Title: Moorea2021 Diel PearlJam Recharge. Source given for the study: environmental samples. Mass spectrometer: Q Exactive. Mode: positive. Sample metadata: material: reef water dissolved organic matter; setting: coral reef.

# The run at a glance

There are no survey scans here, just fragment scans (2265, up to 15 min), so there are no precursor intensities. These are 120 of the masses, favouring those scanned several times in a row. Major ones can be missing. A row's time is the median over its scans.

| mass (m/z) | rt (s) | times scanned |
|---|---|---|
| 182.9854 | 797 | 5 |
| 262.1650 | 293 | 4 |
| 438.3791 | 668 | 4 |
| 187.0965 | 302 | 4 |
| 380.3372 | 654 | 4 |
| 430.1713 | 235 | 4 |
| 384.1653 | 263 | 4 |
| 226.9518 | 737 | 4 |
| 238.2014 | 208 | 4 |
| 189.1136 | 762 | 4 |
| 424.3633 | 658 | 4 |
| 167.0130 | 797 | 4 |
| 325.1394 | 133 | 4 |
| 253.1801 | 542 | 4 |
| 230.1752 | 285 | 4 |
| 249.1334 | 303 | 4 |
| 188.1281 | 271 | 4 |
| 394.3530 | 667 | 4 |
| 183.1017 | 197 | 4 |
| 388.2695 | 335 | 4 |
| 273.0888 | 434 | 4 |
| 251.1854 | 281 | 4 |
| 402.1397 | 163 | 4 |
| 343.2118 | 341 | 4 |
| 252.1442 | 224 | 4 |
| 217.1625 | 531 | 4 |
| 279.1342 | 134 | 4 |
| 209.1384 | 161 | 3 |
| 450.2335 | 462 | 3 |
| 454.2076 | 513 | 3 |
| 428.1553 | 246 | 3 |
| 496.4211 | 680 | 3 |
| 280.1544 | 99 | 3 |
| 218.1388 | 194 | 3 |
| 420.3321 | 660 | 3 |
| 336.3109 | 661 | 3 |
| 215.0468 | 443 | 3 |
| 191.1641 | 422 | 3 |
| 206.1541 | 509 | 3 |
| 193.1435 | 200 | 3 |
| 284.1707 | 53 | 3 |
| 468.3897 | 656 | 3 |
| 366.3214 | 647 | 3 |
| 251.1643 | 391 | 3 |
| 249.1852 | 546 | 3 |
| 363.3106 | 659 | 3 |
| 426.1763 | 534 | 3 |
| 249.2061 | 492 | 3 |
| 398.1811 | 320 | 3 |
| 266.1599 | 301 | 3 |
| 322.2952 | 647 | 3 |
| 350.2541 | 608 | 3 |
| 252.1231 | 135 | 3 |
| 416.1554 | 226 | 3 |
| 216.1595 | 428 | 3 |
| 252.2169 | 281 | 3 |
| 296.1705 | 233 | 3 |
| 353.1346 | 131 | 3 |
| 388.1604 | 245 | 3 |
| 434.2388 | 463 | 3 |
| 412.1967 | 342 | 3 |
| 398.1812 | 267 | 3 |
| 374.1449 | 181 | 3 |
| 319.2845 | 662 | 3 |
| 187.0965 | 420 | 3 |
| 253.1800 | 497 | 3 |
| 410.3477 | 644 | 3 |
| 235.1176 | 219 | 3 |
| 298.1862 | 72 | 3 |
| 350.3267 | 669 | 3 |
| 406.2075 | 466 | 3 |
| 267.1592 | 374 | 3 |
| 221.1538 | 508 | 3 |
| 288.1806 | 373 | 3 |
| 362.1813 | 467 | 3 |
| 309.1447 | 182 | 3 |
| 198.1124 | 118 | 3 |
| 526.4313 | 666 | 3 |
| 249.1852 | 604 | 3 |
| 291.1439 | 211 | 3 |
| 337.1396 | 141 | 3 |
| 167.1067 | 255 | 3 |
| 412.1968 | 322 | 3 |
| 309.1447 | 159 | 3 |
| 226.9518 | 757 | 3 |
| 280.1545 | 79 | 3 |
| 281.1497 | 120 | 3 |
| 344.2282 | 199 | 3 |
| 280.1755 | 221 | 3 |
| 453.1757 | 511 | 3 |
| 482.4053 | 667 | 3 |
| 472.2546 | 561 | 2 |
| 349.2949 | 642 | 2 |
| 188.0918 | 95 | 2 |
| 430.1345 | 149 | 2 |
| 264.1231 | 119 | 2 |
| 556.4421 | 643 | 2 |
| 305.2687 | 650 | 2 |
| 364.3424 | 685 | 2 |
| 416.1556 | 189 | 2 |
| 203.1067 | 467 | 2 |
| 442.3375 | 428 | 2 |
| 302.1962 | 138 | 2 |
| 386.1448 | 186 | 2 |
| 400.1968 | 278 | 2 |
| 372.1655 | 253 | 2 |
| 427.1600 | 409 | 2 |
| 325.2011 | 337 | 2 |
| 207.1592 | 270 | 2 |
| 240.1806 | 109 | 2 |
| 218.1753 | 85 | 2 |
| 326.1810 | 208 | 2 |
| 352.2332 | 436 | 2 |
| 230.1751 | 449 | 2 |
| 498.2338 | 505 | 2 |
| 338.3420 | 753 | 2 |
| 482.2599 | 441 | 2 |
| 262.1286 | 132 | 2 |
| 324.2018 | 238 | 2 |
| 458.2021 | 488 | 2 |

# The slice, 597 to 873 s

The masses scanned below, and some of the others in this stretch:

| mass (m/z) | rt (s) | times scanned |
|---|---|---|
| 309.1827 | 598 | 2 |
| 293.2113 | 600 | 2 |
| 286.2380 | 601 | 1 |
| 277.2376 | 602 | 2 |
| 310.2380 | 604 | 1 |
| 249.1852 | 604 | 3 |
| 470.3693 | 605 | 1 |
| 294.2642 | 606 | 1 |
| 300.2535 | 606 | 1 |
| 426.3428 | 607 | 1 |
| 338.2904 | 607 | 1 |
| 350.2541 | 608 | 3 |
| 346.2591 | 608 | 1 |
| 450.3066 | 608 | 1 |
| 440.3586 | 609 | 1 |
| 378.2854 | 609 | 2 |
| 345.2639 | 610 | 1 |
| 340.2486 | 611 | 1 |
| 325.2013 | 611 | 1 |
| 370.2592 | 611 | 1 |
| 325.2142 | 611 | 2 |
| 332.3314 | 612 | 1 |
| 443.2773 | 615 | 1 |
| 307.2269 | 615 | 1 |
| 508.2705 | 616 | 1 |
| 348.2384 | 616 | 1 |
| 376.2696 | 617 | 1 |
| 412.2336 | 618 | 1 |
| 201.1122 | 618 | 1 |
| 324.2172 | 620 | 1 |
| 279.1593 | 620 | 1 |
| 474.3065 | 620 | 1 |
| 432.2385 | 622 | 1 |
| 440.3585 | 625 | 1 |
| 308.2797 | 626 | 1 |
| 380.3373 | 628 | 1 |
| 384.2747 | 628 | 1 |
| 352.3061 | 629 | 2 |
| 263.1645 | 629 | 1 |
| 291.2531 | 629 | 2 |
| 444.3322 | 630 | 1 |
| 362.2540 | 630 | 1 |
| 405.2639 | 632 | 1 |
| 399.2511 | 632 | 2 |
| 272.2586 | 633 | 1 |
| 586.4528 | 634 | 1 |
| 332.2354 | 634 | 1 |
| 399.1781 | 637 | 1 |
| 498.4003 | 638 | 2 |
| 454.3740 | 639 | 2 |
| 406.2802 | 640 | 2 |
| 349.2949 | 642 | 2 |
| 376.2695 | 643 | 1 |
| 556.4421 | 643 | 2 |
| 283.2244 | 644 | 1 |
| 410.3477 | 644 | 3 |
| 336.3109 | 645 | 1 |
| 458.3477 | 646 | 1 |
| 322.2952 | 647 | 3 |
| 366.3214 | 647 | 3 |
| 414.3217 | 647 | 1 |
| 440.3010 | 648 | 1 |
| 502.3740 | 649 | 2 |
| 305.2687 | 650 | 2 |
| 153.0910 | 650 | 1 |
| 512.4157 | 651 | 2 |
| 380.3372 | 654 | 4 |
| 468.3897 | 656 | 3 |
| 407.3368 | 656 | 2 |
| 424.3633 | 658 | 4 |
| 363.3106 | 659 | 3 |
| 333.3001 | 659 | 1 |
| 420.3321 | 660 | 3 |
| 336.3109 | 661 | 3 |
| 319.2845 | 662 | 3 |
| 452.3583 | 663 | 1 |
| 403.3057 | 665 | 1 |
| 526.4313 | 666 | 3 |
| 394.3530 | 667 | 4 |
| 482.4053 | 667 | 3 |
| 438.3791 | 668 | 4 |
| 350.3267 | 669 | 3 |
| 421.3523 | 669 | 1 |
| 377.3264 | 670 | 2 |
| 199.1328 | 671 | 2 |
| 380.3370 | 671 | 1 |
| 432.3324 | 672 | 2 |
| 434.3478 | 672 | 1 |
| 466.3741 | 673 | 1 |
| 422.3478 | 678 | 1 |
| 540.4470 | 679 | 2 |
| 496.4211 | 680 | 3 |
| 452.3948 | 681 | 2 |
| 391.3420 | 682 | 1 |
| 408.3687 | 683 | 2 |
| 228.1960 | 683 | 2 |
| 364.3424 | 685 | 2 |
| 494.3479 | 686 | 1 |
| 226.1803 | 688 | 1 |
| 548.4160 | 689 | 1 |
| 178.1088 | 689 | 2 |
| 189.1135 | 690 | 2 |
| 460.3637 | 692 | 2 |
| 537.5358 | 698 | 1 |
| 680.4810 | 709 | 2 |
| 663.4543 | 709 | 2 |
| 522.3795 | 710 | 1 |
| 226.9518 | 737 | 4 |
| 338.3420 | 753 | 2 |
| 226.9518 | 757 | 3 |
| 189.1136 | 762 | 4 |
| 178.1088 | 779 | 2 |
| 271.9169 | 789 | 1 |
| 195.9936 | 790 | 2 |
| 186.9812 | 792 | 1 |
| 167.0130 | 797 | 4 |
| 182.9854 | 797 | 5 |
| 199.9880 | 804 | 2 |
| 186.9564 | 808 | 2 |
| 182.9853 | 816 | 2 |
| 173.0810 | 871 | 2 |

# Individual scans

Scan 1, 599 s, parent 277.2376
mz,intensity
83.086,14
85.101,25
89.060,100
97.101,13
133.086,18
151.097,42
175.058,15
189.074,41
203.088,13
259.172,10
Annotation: Ion C15H33O4+, likely [M+H]+ of C15H32O4; structure open.
Ranked candidates for C15H32O4 [M+H]+:
- 2-[2-(2-nonoxyethoxy)ethoxy]ethanol, CCCCCCCCCOCCOCCOCCO 0.17
- not listed 0.83
Annotated peaks:
- m/z 83.086 C6H11+
- m/z 85.101 C6H13+ loss of C9H20O4
- m/z 97.101 C7H13+
- m/z 151.097 C6H15O4+ loss of C9H18

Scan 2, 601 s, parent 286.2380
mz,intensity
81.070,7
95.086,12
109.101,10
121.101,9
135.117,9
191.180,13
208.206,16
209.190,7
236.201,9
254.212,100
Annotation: The ion is C16H32NO3+.
Annotated peaks:
- m/z 81.070 C6H9+
- m/z 95.086 C7H11+ loss of C9H21NO3
- m/z 109.101 C8H13+ loss of C8H19NO3
- m/z 121.101 C9H13+
- m/z 135.117 C10H15+
- m/z 191.180 C14H23+
- m/z 208.206 C14H26N+ loss of C2H6O3
- m/z 209.190 C14H25O+ loss of C2H7NO2
- m/z 236.201 C15H26NO+
- m/z 254.212 C15H28NO2+ loss of CH4O

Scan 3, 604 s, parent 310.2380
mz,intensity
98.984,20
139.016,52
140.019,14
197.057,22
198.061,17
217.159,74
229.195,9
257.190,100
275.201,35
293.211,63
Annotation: Ion C18H32NO3+, likely [M+NH4]+ of C18H28O3; structure open.
Annotated peaks:
- m/z 217.159 C15H21O+
- m/z 229.195 C17H25+
- m/z 257.190 C18H25O+ loss of 2 H2O + NH3
- m/z 275.201 C18H27O2+ loss of H2O + NH3
- m/z 293.211 C18H29O3+ loss of NH3

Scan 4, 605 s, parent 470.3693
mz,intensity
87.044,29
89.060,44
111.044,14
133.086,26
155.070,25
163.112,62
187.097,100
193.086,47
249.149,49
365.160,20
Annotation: Tentatively CCCCCCCCCOCCOCCOCCOCCOCCOCCOCCO or a related isomer (C23H48O8, [M+NH4]+).
Ranked candidates for C23H48O8 [M+NH4]+:
- CCCCCCCCCOCCOCCOCCOCCOCCOCCOCCO 0.11
- not listed 0.89
Annotated peaks:
- m/z 87.044 C4H7O2+
- m/z 89.060 C4H9O2+
- m/z 111.044 C6H7O2+
- m/z 133.086 C6H13O3+
- m/z 155.070 C8H11O3+
- m/z 163.112 C11H15O+
- m/z 187.097 C9H15O4+
- m/z 193.086 C11H13O3+
- m/z 249.149 C15H21O3+

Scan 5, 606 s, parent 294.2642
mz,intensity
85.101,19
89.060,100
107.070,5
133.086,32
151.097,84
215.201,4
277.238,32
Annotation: Appears at about the same time as scan 1, and together they fit one molecule, C15H32O4, as [M+H]+ there and [M+NH4]+ here. The ion is then C15H36NO4+.
Ranked candidates for C15H32O4 [M+NH4]+:
- 2-[2-(2-nonoxyethoxy)ethoxy]ethanol, CCCCCCCCCOCCOCCOCCO 0.45
- 2-[2-[2-(7-methyloctoxy)ethoxy]ethoxy]ethanol, CC(C)CCCCCCOCCOCCOCCO 0.04
- not listed 0.51
Annotated peaks:
- m/z 85.101 C6H13+
- m/z 107.070 C4H11O3+ loss of C11H25NO
- m/z 151.097 C6H15O4+ loss of C9H21N
- m/z 277.238 C15H33O4+ loss of NH3

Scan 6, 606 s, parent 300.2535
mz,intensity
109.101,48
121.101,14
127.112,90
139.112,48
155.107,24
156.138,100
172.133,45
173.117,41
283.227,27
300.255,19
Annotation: The ion is C17H34NO3+.
Annotated peaks:
- m/z 109.101 C8H13+ loss of C9H21NO3
- m/z 121.101 C9H13+
- m/z 127.112 C8H15O+ loss of C9H19NO2
- m/z 139.112 C9H15O+ loss of C8H19NO2
- m/z 155.107 C9H15O2+ loss of C8H19NO
- m/z 156.138 C9H18NO+ loss of C8H16O2
- m/z 172.133 C9H18NO2+ loss of C8H16O
- m/z 173.117 C9H17O3+ loss of C8H17N
- m/z 283.227 C17H31O3+ loss of NH3
- m/z 300.255 precursor

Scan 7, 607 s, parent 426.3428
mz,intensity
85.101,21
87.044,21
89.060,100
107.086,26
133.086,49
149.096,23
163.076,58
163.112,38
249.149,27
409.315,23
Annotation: Tentatively CCCCCCCCCOCCOCCOCCOCCOCCOCCO (C21H44O7, [M+NH4]+). Likely class: Organooxygen compounds. A better scan would help confirm this.
Ranked candidates for C21H44O7 [M+NH4]+:
- CCCCCCCCCOCCOCCOCCOCCOCCOCCO 0.60
- not listed 0.40
Annotated peaks:
- m/z 85.101 C6H13+
- m/z 87.044 C4H7O2+
- m/z 89.060 C4H9O2+
- m/z 107.086 C8H11+
- m/z 133.086 C6H13O3+
- m/z 149.096 C10H13O+
- m/z 163.076 C10H11O2+
- m/z 163.112 C11H15O+
- m/z 409.315 C21H45O7+ loss of NH3

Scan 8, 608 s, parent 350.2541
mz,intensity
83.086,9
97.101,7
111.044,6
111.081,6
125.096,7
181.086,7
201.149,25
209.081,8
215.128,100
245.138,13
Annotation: Tentative composition C17H36NO6+. Much of the strong signal is not assigned to this ion.

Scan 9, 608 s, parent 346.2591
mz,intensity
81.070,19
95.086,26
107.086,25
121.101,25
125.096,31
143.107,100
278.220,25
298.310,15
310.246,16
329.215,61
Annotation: Ion C18H36NO5+, likely [M+NH4]+ of C18H32O5; structure open. A better scan would help confirm this.
Annotated peaks:
- m/z 81.070 C6H9+
- m/z 95.086 C7H11+
- m/z 107.086 C8H11+
- m/z 121.101 C9H13+
- m/z 125.096 C8H13O+
- m/z 143.107 C8H15O2+

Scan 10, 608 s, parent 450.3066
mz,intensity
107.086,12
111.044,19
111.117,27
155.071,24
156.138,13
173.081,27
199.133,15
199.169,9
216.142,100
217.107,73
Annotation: Ion C22H44NO8+, likely [M+NH4]+ of C22H40O8; structure open.
Annotated peaks:
- m/z 107.086 C8H11+
- m/z 111.044 C6H7O2+
- m/z 111.117 C8H15+
- m/z 155.071 C8H11O3+
- m/z 156.138 C9H18NO+
- m/z 173.081 C8H13O4+
- m/z 199.133 C11H19O3+
- m/z 199.169 C12H23O2+
- m/z 217.107 C10H17O5+

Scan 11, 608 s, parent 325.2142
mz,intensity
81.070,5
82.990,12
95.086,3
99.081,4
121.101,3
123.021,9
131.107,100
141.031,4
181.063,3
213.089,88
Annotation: Tentative composition C15H34O5P+.
Annotated peaks:
- m/z 81.070 C6H9+
- m/z 82.990 H4O3P+
- m/z 123.021 C3H8O3P+
- m/z 131.107 C7H15O2+ loss of C8H19O3P
- m/z 213.089 C7H18O5P+ loss of C8H16

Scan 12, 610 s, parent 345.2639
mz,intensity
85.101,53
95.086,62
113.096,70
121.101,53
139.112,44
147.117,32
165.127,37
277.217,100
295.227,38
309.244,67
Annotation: A weak lead: FA 18:1;O3 methyl ester, C19H36O5, [M+H]+.
Annotated peaks:
- m/z 85.101 C6H13+
- m/z 95.086 C7H11+
- m/z 113.096 C7H13O+
- m/z 121.101 C9H13+
- m/z 139.112 C9H15O+
- m/z 147.117 C11H15+
- m/z 165.127 C11H17O+
- m/z 277.217 C18H29O2+
- m/z 295.227 C18H31O3+
- m/z 309.244 C19H33O3+ loss of 2 H2O

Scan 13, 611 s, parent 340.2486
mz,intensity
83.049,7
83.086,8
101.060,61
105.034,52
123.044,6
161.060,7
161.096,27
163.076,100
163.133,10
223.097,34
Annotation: Ion C19H34NO4+, likely [M+NH4]+ of C19H30O4; structure open.
Annotated peaks:
- m/z 83.049 C5H7O+
- m/z 83.086 C6H11+
- m/z 101.060 C5H9O2+
- m/z 105.034 C7H5O+
- m/z 123.044 C7H7O2+
- m/z 161.060 C10H9O2+
- m/z 161.096 C11H13O+
- m/z 163.076 C10H11O2+
- m/z 163.133 C8H19O3+ loss of C11H15NO

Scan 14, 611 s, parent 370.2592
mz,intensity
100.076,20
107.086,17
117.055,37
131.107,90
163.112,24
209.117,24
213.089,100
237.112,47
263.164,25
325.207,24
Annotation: Tentative composition C20H36NO5+.
Annotated peaks:
- m/z 107.086 C8H11+
- m/z 117.055 C5H9O3+
- m/z 131.107 C7H15O2+
- m/z 163.112 C11H15O+
- m/z 209.117 C12H17O3+ loss of C8H19NO2

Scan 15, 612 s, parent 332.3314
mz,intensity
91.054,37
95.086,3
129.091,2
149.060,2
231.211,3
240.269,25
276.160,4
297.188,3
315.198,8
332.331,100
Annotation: Likely Benzyl-dimethyl-tetradecylammonium, CCCCCCCCCCCCCC[N+](C)(C)Cc1ccccc1 or a close isomer (C23H42N, [M]+). Likely class: Benzene and substituted derivatives.
Annotated peaks:
- m/z 91.054 C7H7+
- m/z 95.086 C7H11+
- m/z 231.211 C17H27+ loss of C6H15N
- m/z 240.269 C16H34N+ loss of C7H8
- m/z 332.331 precursor

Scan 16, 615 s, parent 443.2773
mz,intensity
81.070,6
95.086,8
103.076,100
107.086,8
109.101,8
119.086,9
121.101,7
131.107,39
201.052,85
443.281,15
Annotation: Tentative composition C20H44O8P+.
Annotated peaks:
- m/z 81.070 C6H9+
- m/z 95.086 C7H11+
- m/z 103.076 C5H11O2+
- m/z 107.086 C8H11+
- m/z 109.101 C8H13+
- m/z 119.086 C9H11+
- m/z 121.101 C9H13+
- m/z 131.107 C7H15O2+
- m/z 201.052 C5H14O6P+
- m/z 443.281 precursor

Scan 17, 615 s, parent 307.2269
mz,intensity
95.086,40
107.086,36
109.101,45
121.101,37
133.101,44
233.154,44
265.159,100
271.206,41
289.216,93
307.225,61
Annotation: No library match. Formula: undetermined. Neutral losses: H2O to 289.216, 2 H2O to 271.206. Fragments with one fitting formula: 133.101 C10H13+, 121.101 C9H13+, 109.101 C8H13+, 107.086 C8H11+, 95.086 C7H11+.

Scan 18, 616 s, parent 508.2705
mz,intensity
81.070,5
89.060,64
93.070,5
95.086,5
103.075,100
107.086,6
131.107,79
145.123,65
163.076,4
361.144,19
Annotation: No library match. Formula candidates: C30H38NO6+ 0.56. If C30H38NO6+: peaks explained: 361.144 C23H21O4+, 163.076 C10H11O2+, 145.123 C8H17O2+, 131.107 C7H15O2+, 107.086 C8H11+, 103.075 C5H11O2+, 95.086 C7H11+, 93.070 C7H9+, 81.070 C6H9+.

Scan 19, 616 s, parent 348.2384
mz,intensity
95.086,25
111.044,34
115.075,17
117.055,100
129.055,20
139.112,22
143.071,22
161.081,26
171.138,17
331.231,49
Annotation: Tentative composition C17H34NO6+.
Annotated peaks:
- m/z 95.086 C7H11+
- m/z 111.044 C6H7O2+
- m/z 115.075 C6H11O2+
- m/z 117.055 C5H9O3+
- m/z 129.055 C6H9O3+
- m/z 139.112 C9H15O+
- m/z 143.071 C7H11O3+
- m/z 161.081 C7H13O4+ loss of C10H21NO2
- m/z 171.138 C10H19O2+ loss of C7H15NO4

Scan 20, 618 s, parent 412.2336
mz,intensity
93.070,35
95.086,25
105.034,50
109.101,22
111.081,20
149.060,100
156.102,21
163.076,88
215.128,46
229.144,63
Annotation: Tentative composition C21H34NO7+.
Annotated peaks:
- m/z 93.070 C7H9+
- m/z 95.086 C7H11+
- m/z 105.034 C7H5O+
- m/z 109.101 C8H13+
- m/z 111.081 C7H11O+
- m/z 149.060 C9H9O2+
- m/z 156.102 C8H14NO2+
- m/z 163.076 C10H11O2+
- m/z 215.128 C11H19O4+ loss of C10H15NO3
- m/z 229.144 C12H21O4+ loss of C9H13NO3

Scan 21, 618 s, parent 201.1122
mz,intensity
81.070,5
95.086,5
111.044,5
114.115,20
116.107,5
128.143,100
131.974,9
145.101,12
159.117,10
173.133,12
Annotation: Tentative composition C10H17O4+. May be an in-source fragment. Much of the strong signal is not assigned to this ion.

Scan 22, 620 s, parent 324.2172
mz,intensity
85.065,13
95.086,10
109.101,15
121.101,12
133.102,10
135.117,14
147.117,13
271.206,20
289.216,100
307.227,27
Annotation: Tentative composition C18H30NO4+. This spectrum alone may not be enough to confirm it. Much of the strong signal is not assigned to this ion.

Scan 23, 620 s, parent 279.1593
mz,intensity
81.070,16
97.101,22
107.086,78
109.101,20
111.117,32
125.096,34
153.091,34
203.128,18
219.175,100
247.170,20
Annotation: Tentatively 1-O-methyl 9-O-phenyl nonanedioate, COC(=O)CCCCCCCC(=O)Oc1ccccc1 or a related isomer (C16H22O4, [M+H]+).
Ranked candidates for C16H22O4 [M+H]+:
- 1-O-methyl 9-O-phenyl nonanedioate, COC(=O)CCCCCCCC(=O)Oc1ccccc1 0.30
- not listed 0.70
Annotated peaks:
- m/z 81.070 C6H9+ loss of C10H14O4
- m/z 97.101 C7H13+ loss of C9H10O4
- m/z 107.086 C8H11+ loss of C8H12O4
- m/z 109.101 C8H13+ loss of C8H10O4
- m/z 111.117 C8H15+ loss of C8H8O4
- m/z 125.096 C8H13O+ loss of C8H10O3
- m/z 153.091 C9H13O2+ loss of C7H10O2
- m/z 203.128 C10H19O4+ loss of C6H4

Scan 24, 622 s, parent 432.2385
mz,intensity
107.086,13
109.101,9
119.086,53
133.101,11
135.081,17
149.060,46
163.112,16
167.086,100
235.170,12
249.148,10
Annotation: Tentative composition C24H34NO6+. This spectrum alone may not be enough to confirm it.
Annotated peaks:
- m/z 107.086 C8H11+
- m/z 109.101 C8H13+
- m/z 119.086 C9H11+
- m/z 133.101 C10H13+
- m/z 135.081 C9H11O+
- m/z 149.060 C9H9O2+
- m/z 163.112 C11H15O+
- m/z 167.086 C13H11+
- m/z 235.170 C15H23O2+ loss of C9H11NO4

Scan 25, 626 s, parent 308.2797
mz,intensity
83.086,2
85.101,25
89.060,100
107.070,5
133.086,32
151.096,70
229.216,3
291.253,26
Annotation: Tentatively 2-[2-(2-decoxyethoxy)ethoxy]ethanol, CCCCCCCCCCOCCOCCOCCO or a related isomer (C16H34O4, [M+NH4]+). Likely class: Organooxygen compounds.
Annotated peaks:
- m/z 85.101 C6H13+
- m/z 107.070 C4H11O3+
- m/z 151.096 C6H15O4+ loss of C10H23N
- m/z 291.253 C16H35O4+ loss of NH3

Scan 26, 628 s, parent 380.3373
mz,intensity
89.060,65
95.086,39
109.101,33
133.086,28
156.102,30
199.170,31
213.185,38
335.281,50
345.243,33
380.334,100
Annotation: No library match. Formula: undetermined. Neutral losses: C2H7N to 335.281. Fragments with one fitting formula: 156.102 C8H14NO2+, 133.086 C6H13O3+, 109.101 C8H13+, 95.086 C7H11+, 89.060 C4H9O2+.

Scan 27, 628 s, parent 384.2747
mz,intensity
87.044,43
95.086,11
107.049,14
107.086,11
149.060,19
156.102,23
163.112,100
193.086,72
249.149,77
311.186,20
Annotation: Tentative composition C21H38NO5+.
Annotated peaks:
- m/z 87.044 C4H7O2+
- m/z 95.086 C7H11+
- m/z 107.049 C7H7O+
- m/z 107.086 C8H11+
- m/z 149.060 C9H9O2+
- m/z 156.102 C8H14NO2+
- m/z 163.112 C11H15O+
- m/z 193.086 C11H13O3+
- m/z 311.186 C17H27O5+ loss of C4H11N

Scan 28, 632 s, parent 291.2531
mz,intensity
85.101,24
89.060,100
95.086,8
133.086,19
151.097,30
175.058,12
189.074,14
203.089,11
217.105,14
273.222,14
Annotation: Appears at about the same time as scan 25, and together they fit one molecule, C16H34O4, as [M+NH4]+ there and [M+H]+ here. The ion is then C16H35O4+.
Annotated peaks:
- m/z 85.101 C6H13+
- m/z 95.086 C7H11+
- m/z 151.097 C6H15O4+ loss of C10H20

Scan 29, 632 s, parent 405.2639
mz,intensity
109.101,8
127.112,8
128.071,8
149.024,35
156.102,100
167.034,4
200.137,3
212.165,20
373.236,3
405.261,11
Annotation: The ion is C24H37O5+. A better scan would help confirm this. Much of the strong signal is not assigned to this ion.

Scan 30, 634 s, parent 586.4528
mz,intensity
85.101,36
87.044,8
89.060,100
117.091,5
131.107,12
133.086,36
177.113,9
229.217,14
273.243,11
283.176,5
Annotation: Tentatively CCCCCCCCCCCOCCOCCOCCOCCOCCOCCOCCOCCOCCO or a related isomer (C29H60O10, [M+NH4]+). Likely class: Organooxygen compounds.
Annotated peaks:
- m/z 85.101 C6H13+
- m/z 87.044 C4H7O2+
- m/z 89.060 C4H9O2+
- m/z 117.091 C6H13O2+
- m/z 131.107 C7H15O2+
- m/z 133.086 C6H13O3+
- m/z 177.113 C8H17O4+
- m/z 229.217 C14H29O2+
- m/z 273.243 C16H33O3+
- m/z 283.176 C12H27O7+

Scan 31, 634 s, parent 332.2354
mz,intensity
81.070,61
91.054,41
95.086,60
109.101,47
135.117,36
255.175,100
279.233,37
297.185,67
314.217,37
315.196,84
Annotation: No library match. Formula: undetermined. Fragments with one fitting formula: 135.117 C10H15+, 109.101 C8H13+, 95.086 C7H11+, 91.054 C7H7+, 81.070 C6H9+.

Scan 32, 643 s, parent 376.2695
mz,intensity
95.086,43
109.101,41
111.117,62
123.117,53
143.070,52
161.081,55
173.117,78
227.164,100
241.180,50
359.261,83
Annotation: Tentative composition C19H38NO6+.
Annotated peaks:
- m/z 95.086 C7H11+
- m/z 109.101 C8H13+
- m/z 111.117 C8H15+
- m/z 123.117 C9H15+
- m/z 143.070 C7H11O3+
- m/z 161.081 C7H13O4+
- m/z 173.117 C9H17O3+
- m/z 227.164 C13H23O3+ loss of C6H15NO3
- m/z 241.180 C14H25O3+ loss of C5H13NO3

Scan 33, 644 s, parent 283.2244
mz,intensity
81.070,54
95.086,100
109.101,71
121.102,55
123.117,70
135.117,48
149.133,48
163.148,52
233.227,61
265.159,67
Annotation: Tentative composition C17H31O3+.
Annotated peaks:
- m/z 81.070 C6H9+
- m/z 95.086 C7H11+ loss of C10H20O3
- m/z 109.101 C8H13+ loss of C9H18O3
- m/z 121.102 C9H13+ loss of C8H18O3
- m/z 123.117 C9H15+ loss of C8H16O3
- m/z 135.117 C10H15+ loss of C7H16O3
- m/z 149.133 C11H17+ loss of C6H14O3
- m/z 163.148 C12H19+ loss of C5H12O3

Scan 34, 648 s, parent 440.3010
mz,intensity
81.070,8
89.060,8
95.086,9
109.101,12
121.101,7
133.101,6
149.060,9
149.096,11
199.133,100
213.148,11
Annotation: Tentative composition C24H42NO6+.
Annotated peaks:
- m/z 81.070 C6H9+
- m/z 95.086 C7H11+
- m/z 109.101 C8H13+
- m/z 121.101 C9H13+
- m/z 133.101 C10H13+
- m/z 149.060 C9H9O2+
- m/z 149.096 C10H13O+
- m/z 199.133 C11H19O3+
- m/z 213.148 C12H21O3+

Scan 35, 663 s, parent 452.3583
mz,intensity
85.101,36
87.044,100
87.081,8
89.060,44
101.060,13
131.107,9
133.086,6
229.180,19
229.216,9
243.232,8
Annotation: Tentative composition C23H50NO7+.
Annotated peaks:
- m/z 85.101 C6H13+
- m/z 87.044 C4H7O2+
- m/z 87.081 C5H11O+
- m/z 89.060 C4H9O2+
- m/z 101.060 C5H9O2+
- m/z 131.107 C7H15O2+
- m/z 133.086 C6H13O3+
- m/z 229.180 C13H25O3+
- m/z 229.216 C14H29O2+
- m/z 243.232 C15H31O2+

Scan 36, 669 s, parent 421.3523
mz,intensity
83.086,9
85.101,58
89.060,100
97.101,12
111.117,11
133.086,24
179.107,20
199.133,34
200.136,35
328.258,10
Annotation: Tentative composition C23H49O6+. Another ion of the same compound would help confirm this.
Annotated peaks:
- m/z 83.086 C6H11+
- m/z 85.101 C6H13+
- m/z 97.101 C7H13+
- m/z 111.117 C8H15+
- m/z 179.107 C11H15O2+
- m/z 199.133 C11H19O3+

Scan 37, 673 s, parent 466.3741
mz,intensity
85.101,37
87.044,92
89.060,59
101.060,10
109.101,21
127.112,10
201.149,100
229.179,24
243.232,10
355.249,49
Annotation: Tentative composition C24H52NO7+.
Annotated peaks:
- m/z 85.101 C6H13+
- m/z 87.044 C4H7O2+
- m/z 101.060 C5H9O2+
- m/z 109.101 C8H13+
- m/z 127.112 C8H15O+
- m/z 201.149 C11H21O3+
- m/z 243.232 C15H31O2+

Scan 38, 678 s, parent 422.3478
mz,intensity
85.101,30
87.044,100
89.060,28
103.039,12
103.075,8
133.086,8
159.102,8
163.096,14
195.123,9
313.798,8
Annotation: Ion C22H48NO6+, likely [M+NH4]+ of C22H44O6; structure open.
Ranked candidates for C22H44O6 [M+NH4]+:
- 2-[2-[2-(2-dodecoxyethoxy)ethoxy]ethoxy]ethyl acetate, CCCCCCCCCCCCOCCOCCOCCOCCOC(C)=O 0.23
- methyl 3-[2-[2-(2-dodecoxyethoxy)ethoxy]ethoxy]propanoate, CCCCCCCCCCCCOCCOCCOCCOCCC(=O)OC 0.14
- not listed 0.63
Annotated peaks:
- m/z 85.101 C6H13+
- m/z 87.044 C4H7O2+
- m/z 103.039 C4H7O3+
- m/z 103.075 C5H11O2+
- m/z 159.102 C8H15O3+
- m/z 163.096 C7H15O4+
- m/z 195.123 C8H19O5+

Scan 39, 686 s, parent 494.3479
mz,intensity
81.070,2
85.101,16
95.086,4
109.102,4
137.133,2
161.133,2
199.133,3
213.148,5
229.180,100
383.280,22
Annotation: The ion is best explained as C28H48NO6+.
Annotated peaks:
- m/z 85.101 C6H13+
- m/z 95.086 C7H11+
- m/z 109.102 C8H13+
- m/z 213.148 C12H21O3+
- m/z 229.180 C13H25O3+
- m/z 383.280 C22H39O5+ loss of C6H9NO

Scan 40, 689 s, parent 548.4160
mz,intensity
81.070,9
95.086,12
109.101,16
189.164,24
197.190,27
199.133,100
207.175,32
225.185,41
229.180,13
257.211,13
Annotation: Ion C29H58NO8+, likely [M+NH4]+ of C29H54O8; structure open.
Annotated peaks:
- m/z 81.070 C6H9+
- m/z 95.086 C7H11+
- m/z 109.101 C8H13+
- m/z 189.164 C14H21+
- m/z 197.190 C13H25O+
- m/z 199.133 C11H19O3+
- m/z 207.175 C14H23O+
- m/z 225.185 C14H25O2+
- m/z 229.180 C13H25O3+
- m/z 257.211 C15H29O3+

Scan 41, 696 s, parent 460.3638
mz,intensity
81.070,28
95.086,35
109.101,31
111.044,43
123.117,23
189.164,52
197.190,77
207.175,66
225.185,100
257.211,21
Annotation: Ion C25H50NO6+, likely [M+NH4]+ of C25H46O6; structure open.
Annotated peaks:
- m/z 81.070 C6H9+
- m/z 95.086 C7H11+
- m/z 109.101 C8H13+
- m/z 111.044 C6H7O2+
- m/z 123.117 C9H15+
- m/z 189.164 C14H21+
- m/z 197.190 C13H25O+
- m/z 207.175 C14H23O+
- m/z 225.185 C14H25O2+
- m/z 257.211 C15H29O3+

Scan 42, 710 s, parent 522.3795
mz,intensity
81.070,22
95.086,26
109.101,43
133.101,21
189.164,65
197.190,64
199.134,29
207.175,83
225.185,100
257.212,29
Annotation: Tentative composition C30H52NO6+.
Annotated peaks:
- m/z 81.070 C6H9+
- m/z 95.086 C7H11+
- m/z 109.101 C8H13+
- m/z 133.101 C10H13+
- m/z 189.164 C14H21+
- m/z 197.190 C13H25O+
- m/z 199.134 C11H19O3+
- m/z 207.175 C14H23O+
- m/z 225.185 C14H25O2+
- m/z 257.212 C15H29O3+

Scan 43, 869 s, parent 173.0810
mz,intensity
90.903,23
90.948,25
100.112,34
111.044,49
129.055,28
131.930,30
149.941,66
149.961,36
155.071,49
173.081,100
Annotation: Tentative composition C8H13O4+. May be an in-source fragment.

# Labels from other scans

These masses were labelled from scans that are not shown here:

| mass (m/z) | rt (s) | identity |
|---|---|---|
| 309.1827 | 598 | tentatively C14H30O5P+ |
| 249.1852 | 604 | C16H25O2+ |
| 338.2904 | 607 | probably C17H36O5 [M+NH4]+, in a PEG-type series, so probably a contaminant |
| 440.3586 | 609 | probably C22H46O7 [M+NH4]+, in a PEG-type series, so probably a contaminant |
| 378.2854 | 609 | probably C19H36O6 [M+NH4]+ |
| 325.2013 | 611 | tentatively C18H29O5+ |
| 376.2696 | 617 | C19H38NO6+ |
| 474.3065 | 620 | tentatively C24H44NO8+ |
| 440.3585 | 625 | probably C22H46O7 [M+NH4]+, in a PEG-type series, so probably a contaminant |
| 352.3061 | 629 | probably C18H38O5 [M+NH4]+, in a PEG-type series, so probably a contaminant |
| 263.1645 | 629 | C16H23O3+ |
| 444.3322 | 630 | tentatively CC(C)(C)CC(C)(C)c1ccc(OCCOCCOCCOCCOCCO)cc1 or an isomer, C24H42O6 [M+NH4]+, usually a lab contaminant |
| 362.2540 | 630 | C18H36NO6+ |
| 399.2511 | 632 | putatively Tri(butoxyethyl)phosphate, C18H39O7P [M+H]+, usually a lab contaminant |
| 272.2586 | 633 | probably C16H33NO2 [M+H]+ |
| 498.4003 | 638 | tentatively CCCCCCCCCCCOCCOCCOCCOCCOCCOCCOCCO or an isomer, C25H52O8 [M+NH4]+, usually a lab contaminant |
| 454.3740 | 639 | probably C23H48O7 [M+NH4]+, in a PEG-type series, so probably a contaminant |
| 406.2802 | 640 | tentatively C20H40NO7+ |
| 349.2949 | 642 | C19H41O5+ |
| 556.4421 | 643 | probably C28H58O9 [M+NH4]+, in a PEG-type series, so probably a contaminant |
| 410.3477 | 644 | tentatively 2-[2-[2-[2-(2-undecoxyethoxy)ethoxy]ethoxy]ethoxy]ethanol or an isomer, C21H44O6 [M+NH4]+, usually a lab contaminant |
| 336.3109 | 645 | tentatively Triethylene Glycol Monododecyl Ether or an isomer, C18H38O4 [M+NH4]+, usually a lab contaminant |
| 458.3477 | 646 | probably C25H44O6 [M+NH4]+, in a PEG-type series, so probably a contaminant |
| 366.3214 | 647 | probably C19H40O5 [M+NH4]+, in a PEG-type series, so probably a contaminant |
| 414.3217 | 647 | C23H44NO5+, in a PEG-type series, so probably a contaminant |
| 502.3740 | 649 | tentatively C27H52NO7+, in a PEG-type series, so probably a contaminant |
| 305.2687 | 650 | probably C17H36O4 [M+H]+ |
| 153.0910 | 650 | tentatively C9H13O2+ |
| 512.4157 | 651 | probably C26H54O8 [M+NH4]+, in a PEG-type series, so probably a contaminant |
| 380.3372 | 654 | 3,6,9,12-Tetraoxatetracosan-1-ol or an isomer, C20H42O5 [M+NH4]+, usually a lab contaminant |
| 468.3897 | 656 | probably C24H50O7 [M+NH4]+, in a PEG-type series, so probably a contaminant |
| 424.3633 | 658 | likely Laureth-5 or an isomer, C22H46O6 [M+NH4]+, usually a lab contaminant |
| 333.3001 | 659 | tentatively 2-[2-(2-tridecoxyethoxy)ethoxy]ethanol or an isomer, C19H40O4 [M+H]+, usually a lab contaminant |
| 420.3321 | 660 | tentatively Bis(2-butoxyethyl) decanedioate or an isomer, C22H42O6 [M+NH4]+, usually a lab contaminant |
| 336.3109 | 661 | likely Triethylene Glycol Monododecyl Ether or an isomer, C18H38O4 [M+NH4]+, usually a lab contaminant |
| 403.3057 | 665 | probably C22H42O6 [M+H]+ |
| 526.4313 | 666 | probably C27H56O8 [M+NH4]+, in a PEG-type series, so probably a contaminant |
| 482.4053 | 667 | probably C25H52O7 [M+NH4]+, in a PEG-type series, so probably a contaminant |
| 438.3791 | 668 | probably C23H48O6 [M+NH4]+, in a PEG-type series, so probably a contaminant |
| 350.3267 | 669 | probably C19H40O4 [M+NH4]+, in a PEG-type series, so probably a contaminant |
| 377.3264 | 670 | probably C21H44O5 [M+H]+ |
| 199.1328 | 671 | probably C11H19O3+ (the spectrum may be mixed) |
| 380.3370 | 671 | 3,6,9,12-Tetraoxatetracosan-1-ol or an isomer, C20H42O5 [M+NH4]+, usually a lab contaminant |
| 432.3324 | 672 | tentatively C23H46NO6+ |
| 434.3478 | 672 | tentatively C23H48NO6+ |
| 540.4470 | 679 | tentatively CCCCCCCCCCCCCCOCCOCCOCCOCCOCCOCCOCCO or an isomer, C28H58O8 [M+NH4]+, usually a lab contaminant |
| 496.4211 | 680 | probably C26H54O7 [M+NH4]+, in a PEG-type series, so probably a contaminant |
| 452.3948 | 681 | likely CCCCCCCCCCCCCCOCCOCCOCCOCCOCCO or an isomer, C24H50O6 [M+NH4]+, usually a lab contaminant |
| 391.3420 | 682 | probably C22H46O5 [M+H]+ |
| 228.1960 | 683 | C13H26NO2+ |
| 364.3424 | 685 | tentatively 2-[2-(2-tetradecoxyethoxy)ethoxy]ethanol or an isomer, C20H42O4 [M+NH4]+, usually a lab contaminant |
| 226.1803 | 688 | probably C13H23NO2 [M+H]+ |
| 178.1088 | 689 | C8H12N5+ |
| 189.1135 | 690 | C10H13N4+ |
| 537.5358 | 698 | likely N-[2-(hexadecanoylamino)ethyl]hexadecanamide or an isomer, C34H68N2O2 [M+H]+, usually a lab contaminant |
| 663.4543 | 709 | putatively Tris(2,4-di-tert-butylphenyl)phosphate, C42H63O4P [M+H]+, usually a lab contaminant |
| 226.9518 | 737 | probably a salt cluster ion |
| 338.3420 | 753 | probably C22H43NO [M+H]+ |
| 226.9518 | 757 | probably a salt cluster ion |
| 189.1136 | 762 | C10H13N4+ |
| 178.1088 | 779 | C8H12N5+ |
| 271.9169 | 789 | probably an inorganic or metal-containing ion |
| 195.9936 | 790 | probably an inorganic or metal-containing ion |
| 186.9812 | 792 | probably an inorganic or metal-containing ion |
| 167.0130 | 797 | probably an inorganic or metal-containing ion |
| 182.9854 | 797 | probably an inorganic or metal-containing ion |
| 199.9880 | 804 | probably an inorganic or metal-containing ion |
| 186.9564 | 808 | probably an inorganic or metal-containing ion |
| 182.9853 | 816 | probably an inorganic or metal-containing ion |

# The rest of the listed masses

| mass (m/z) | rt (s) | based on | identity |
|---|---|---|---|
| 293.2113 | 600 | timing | probably [M+H]+ of the molecule that gives 310.2380 (C18H28O3) |
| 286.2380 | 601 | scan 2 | C16H32NO3+ |
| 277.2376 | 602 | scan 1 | probably C15H32O4 [M+H]+ |
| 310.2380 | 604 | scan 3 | probably C18H28O3 [M+NH4]+ |
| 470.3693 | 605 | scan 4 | tentatively CCCCCCCCCOCCOCCOCCOCCOCCOCCOCCO or an isomer, C23H48O8 [M+NH4]+, usually a lab contaminant |
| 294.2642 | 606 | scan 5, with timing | probably [M+NH4]+ of the molecule that gives 277.2376 (C15H32O4) |
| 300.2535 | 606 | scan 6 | C17H34NO3+ |
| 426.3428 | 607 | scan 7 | tentatively CCCCCCCCCOCCOCCOCCOCCOCCOCCO, C21H44O7 [M+NH4]+, usually a lab contaminant |
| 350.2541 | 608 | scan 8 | tentatively C17H36NO6+ (the spectrum may be mixed) |
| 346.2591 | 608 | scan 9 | probably C18H32O5 [M+NH4]+ |
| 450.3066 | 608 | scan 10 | probably C22H40O8 [M+NH4]+ |
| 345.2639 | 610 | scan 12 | tentatively FA 18:1;O3 methyl ester, C19H36O5 [M+H]+ |
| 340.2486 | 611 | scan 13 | probably C19H30O4 [M+NH4]+ |
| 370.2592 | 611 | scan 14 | tentatively C20H36NO5+ |
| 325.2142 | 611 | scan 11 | tentatively C15H34O5P+ |
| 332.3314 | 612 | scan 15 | likely Benzyl-dimethyl-tetradecylammonium or an isomer, C23H42N [M]+, usually a lab contaminant |
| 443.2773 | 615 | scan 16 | tentatively C20H44O8P+ |
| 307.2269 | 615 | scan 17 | unknown |
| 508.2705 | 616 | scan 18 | unknown |
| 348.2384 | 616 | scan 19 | tentatively C17H34NO6+ |
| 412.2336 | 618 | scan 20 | tentatively C21H34NO7+ |
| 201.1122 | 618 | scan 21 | tentatively C10H17O4+ (the spectrum may be mixed) |
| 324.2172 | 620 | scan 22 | tentatively C18H30NO4+ (the spectrum may be mixed) |
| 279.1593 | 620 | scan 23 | tentatively 1-O-methyl 9-O-phenyl nonanedioate or an isomer, C16H22O4 [M+H]+ |
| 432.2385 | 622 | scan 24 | tentatively C24H34NO6+ |
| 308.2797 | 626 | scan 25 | tentatively 2-[2-(2-decoxyethoxy)ethoxy]ethanol or an isomer, C16H34O4 [M+NH4]+, usually a lab contaminant |
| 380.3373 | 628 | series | likely a PEG-type polymer or detergent, one of a series with steps of C2H4O |
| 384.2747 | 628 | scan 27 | tentatively C21H38NO5+ |
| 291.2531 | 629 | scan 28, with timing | probably [M+H]+ of the molecule that gives 308.2797 (tentatively 2-[2-(2-decoxyethoxy)ethoxy]ethanol or an isomer), usually a lab contaminant |
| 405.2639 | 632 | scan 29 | probably C24H37O5+ (the spectrum may be mixed) |
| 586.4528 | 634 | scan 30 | tentatively CCCCCCCCCCCOCCOCCOCCOCCOCCOCCOCCOCCOCCO or an isomer, C29H60O10 [M+NH4]+, usually a lab contaminant |
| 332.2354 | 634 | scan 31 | unknown |
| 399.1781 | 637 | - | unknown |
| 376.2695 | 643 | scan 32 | tentatively C19H38NO6+ |
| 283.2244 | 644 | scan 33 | tentatively C17H31O3+ |
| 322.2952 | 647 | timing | probably [M+NH4]+ of the molecule that gives 305.2687 (C17H36O4) |
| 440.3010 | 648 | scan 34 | tentatively C24H42NO6+ |
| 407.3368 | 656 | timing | probably [M+H]+ of the molecule that gives 424.3633 (likely Laureth-5 or an isomer), usually a lab contaminant |
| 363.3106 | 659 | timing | probably [M+H]+ of the molecule that gives 380.3372 (3,6,9,12-Tetraoxatetracosan-1-ol or an isomer), usually a lab contaminant |
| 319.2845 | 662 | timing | probably [M+H]+ of the molecule that gives 336.3109 (likely Triethylene Glycol Monododecyl Ether or an isomer), usually a lab contaminant |
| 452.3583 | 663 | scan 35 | tentatively C23H50NO7+ |
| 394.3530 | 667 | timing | probably [M+NH4]+ of the molecule that gives 377.3264 (C21H44O5) |
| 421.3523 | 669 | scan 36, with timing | probably [M+H]+ of the molecule that gives 438.3791 (C23H48O6), in a PEG-type series, so probably a contaminant |
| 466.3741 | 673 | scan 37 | tentatively C24H52NO7+ |
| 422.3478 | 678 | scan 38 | probably C22H44O6 [M+NH4]+ |
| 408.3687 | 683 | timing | probably [M+NH4]+ of the molecule that gives 391.3420 (C22H46O5) |
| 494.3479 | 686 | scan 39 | C28H48NO6+ |
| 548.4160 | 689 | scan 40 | probably C29H54O8 [M+NH4]+ |
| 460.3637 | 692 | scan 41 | probably C25H46O6 [M+NH4]+ |
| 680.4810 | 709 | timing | probably [M+NH4]+ of the molecule that gives 663.4543 (putatively Tris(2,4-di-tert-butylphenyl)phosphate), usually a lab contaminant |
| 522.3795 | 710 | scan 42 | tentatively C30H52NO6+ |
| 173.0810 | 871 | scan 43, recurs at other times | tentatively C8H13O4+ (perhaps background, or a peak's tail) |

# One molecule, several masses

- At 602 s, 2 masses probably come from one molecule, C15H32O4: 277.2376 [M+H]+ and 294.2642 [M+NH4]+.
- At 604 s, 2 masses probably come from one molecule, C18H28O3: 310.2380 [M+NH4]+ and 293.2113 [M+H]+.
- At 626 s, 2 masses probably come from one molecule, tentatively 2-[2-(2-decoxyethoxy)ethoxy]ethanol or an isomer (C16H34O4), usually a lab contaminant: 308.2797 [M+NH4]+ and 291.2531 [M+H]+.
- At 650 s, 2 masses probably come from one molecule, C17H36O4: 305.2687 [M+H]+ and 322.2952 [M+NH4]+.
- At 654 s, 2 masses probably come from one molecule, 3,6,9,12-Tetraoxatetracosan-1-ol or an isomer (C20H42O5), usually a lab contaminant: 380.3372 [M+NH4]+ and 363.3106 [M+H]+.
- At 658 s, 2 masses probably come from one molecule, likely Laureth-5 or an isomer (C22H46O6), usually a lab contaminant: 424.3633 [M+NH4]+ and 407.3368 [M+H]+.
- At 661 s, 2 masses probably come from one molecule, likely Triethylene Glycol Monododecyl Ether or an isomer (C18H38O4), usually a lab contaminant: 336.3109 [M+NH4]+ and 319.2845 [M+H]+.
- At 668 s, 2 masses probably come from one molecule, C23H48O6, in a PEG-type series, so probably a contaminant: 438.3791 [M+NH4]+ and 421.3523 [M+H]+.
- At 670 s, 2 masses probably come from one molecule, C21H44O5: 377.3264 [M+H]+ and 394.3530 [M+NH4]+.
- At 682 s, 2 masses probably come from one molecule, C22H46O5: 391.3420 [M+H]+ and 408.3687 [M+NH4]+.
- At 709 s, 2 masses probably come from one molecule, putatively Tris(2,4-di-tert-butylphenyl)phosphate (C42H63O4P), usually a lab contaminant: 663.4543 [M+H]+ and 680.4810 [M+NH4]+.